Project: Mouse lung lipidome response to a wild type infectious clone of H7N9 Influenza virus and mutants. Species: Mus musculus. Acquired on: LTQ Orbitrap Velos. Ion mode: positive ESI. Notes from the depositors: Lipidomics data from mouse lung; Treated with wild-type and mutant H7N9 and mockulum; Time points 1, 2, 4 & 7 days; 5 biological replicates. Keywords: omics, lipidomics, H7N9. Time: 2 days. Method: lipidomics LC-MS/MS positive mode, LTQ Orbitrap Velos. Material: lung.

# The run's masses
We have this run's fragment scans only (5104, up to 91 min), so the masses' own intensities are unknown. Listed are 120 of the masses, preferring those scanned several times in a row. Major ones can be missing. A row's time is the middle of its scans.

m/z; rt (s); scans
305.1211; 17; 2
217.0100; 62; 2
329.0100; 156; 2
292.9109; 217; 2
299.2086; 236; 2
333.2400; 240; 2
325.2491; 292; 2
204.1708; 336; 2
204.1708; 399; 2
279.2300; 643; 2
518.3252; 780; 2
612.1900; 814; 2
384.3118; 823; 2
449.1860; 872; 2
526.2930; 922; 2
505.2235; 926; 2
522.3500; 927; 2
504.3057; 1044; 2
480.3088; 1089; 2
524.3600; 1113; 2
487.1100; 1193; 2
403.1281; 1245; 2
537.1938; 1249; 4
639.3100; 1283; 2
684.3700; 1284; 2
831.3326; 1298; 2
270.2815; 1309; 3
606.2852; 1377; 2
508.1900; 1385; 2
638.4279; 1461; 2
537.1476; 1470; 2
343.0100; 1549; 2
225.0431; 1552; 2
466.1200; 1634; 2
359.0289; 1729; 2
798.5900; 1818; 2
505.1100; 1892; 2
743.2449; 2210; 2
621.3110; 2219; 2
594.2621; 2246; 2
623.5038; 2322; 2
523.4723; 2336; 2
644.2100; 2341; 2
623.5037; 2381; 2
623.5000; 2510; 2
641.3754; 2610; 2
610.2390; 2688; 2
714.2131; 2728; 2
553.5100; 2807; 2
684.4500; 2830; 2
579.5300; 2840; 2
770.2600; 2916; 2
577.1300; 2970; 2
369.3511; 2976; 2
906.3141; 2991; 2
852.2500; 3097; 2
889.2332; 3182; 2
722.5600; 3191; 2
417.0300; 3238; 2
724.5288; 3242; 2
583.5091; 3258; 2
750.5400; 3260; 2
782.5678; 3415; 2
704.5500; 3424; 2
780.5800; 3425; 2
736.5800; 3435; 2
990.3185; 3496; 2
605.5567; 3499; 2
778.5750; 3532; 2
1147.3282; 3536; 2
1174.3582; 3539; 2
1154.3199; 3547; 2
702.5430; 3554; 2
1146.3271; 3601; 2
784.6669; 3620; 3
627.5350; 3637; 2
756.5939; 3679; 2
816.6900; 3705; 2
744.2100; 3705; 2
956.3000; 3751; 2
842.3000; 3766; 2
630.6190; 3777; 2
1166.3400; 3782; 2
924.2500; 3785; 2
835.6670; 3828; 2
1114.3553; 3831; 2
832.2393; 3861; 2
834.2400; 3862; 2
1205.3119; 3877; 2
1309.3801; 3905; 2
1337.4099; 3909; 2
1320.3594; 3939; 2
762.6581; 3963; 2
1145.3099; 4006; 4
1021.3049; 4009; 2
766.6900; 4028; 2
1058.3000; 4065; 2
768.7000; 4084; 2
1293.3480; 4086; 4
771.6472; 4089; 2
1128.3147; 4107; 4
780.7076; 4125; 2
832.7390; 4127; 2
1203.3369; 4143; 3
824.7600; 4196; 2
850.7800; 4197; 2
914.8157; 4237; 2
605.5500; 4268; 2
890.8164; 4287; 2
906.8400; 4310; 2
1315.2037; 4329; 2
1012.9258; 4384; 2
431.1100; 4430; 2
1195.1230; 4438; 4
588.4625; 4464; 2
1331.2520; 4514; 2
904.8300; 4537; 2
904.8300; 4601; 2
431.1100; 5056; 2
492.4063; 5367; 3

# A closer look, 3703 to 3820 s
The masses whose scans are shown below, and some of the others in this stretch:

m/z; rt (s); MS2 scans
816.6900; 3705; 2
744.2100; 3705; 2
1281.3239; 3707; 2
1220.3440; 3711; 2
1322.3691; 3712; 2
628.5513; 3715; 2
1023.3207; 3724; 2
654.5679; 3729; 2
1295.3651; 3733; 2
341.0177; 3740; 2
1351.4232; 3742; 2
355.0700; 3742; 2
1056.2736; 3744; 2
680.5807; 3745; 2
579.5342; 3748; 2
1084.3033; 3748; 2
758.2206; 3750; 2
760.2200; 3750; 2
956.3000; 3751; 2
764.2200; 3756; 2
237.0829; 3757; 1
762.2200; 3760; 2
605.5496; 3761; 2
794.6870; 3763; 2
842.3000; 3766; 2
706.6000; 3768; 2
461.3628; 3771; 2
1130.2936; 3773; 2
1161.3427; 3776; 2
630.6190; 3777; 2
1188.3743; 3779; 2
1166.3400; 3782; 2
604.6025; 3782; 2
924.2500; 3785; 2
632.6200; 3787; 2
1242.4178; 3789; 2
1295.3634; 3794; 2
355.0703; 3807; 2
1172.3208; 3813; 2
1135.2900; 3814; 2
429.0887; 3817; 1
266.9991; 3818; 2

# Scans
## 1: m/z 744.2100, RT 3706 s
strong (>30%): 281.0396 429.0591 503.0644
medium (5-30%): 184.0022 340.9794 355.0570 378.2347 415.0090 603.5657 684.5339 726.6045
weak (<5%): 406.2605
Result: Likely siloxane background ion. A better scan would help confirm this.

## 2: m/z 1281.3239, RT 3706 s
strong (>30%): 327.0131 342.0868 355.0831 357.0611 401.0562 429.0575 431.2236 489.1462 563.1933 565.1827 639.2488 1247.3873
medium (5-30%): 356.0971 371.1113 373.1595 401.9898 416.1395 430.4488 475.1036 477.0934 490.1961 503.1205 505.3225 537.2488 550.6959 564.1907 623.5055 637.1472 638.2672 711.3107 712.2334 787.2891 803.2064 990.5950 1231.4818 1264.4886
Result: Peaks explained: 489.1462 C17H29O16+, 431.2236 C28H31O4+, 401.0562 C12H17O15+, 355.0831 C19H15O7+. Ion formula probably C70H57O24+.

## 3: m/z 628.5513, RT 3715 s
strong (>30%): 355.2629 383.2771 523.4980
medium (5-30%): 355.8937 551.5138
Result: Ion formula probably C37H74NO6+. Much of the strong signal is not assigned to this ion.

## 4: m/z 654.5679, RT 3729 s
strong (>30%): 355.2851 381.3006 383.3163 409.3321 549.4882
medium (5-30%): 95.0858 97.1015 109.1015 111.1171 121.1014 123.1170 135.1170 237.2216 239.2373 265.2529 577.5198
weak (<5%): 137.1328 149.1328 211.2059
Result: Fragment formulas: 549.4882 C35H65O4+, 409.3321 C25H45O4+, 383.3163 C23H43O4+, 381.3006 C23H41O4+, 355.2851 C21H39O4+, 95.0858 C7H11+. Ion formula probably C39H76NO6+.

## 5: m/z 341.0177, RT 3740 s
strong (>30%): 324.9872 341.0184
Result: Candidate ion formulas, none certain: C14H14ClN2O2S2+, score 0.37; C10H13O11S+, score 0.15.

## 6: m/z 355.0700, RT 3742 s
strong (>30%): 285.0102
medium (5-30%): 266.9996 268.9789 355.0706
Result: Likely siloxane background ion.

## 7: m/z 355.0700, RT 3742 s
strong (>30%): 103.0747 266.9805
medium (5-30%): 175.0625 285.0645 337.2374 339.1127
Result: Likely siloxane background ion. A better scan would help confirm this.

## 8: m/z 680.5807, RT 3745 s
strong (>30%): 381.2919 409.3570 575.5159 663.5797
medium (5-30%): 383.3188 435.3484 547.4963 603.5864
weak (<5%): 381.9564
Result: The ion is C41H78NO6+. A better scan would help confirm this.

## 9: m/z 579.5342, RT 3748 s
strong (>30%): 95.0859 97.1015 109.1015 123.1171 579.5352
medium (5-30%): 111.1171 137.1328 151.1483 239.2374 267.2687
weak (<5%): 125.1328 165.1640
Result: Fragment formulas: 109.1015 C8H13+, 97.1015 C7H13+, 95.0859 C7H11+. Ion formula probably C37H71O4+.

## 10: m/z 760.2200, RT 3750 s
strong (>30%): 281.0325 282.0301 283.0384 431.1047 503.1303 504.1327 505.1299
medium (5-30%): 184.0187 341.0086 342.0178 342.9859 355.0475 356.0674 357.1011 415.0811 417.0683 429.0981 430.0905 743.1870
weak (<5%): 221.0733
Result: Likely siloxane background ion. A better scan would help confirm this.

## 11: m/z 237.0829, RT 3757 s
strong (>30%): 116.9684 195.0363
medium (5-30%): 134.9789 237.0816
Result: Likely inorganic or metal-containing ion.

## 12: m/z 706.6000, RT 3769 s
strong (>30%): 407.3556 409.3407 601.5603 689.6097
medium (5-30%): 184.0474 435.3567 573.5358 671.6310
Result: The ion is C43H80NO6+. A better scan would help confirm this.

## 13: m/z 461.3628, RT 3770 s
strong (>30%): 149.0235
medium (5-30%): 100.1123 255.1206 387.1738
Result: C29H49O4+; most likely C29H48O4 as [M+H]+. No structure assigned. Likely class: Benzene and substituted derivatives.
Candidates for C29H48O4 [M+H]+, with the chance of each: 1-O-decyl 2-O-undecyl benzene-1,2-dicarboxylate, CCCCCCCCCCCOC(=O)c1ccccc1C(=O)OCCCCCCCCCC 16%; 2-henicosoxycarbonylbenzoic acid, CCCCCCCCCCCCCCCCCCCCCOC(=O)c1ccccc1C(=O)O 10%; 2-O-heptan-2-yl 1-O-tetradecyl benzene-1,2-dicarboxylate, CCCCCCCCCCCCCCOC(=O)c1ccccc1C(=O)OC(C)CCCCC 3%; not listed 71%

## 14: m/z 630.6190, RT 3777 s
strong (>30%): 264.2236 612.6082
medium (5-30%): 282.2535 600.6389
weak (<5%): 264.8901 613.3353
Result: Probably Cer 42:2;O2, C42H81NO3, as [M+H-H2O]+. A better scan would help confirm this.

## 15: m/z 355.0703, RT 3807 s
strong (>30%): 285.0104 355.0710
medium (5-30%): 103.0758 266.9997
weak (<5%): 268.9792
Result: Likely siloxane background ion.

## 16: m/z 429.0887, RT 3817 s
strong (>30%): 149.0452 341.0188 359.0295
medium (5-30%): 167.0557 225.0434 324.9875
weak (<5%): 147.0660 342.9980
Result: Likely siloxane background ion.

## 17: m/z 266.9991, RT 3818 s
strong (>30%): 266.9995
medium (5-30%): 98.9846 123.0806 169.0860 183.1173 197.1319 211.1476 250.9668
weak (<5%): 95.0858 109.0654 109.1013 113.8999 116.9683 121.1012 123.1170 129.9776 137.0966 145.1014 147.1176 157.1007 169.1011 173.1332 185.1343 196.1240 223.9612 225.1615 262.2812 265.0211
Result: Not annotated.

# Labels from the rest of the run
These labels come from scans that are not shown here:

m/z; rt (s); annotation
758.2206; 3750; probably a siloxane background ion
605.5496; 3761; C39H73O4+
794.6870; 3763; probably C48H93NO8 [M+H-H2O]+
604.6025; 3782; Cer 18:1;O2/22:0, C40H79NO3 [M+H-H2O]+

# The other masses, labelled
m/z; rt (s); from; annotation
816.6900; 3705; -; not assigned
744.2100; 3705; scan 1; probably a siloxane background ion
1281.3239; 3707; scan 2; tentatively C70H57O24+
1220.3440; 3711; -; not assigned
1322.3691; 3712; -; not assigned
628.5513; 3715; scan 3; tentatively C37H74NO6+ (the spectrum may be mixed)
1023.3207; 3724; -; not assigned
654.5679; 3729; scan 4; tentatively C39H76NO6+
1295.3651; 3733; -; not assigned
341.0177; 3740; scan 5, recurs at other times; not assigned (perhaps background, or a peak's tail)
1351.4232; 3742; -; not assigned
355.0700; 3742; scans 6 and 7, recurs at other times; probably a siloxane background ion (perhaps background, or a peak's tail)
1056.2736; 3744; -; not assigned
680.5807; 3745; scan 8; probably C41H78NO6+
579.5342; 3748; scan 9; tentatively C37H71O4+
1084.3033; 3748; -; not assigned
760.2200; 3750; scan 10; probably a siloxane background ion
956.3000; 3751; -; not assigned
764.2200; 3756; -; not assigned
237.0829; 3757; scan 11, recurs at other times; probably an inorganic or metal-containing ion (perhaps background, or a peak's tail)
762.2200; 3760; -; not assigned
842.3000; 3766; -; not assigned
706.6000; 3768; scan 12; probably C43H80NO6+
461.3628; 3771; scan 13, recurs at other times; probably C29H48O4 [M+H]+ (perhaps background, or a peak's tail)
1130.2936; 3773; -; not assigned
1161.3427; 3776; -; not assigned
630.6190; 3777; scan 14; likely Cer 42:2;O2, C42H81NO3 [M+H-H2O]+
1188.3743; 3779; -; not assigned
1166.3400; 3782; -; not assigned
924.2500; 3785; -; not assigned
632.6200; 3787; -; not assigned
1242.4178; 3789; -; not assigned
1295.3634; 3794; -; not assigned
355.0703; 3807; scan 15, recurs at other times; probably a siloxane background ion (perhaps background, or a peak's tail)
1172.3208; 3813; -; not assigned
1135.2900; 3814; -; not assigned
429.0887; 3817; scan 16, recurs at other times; probably a siloxane background ion (perhaps background, or a peak's tail)
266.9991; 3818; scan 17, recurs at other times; not assigned (perhaps background, or a peak's tail)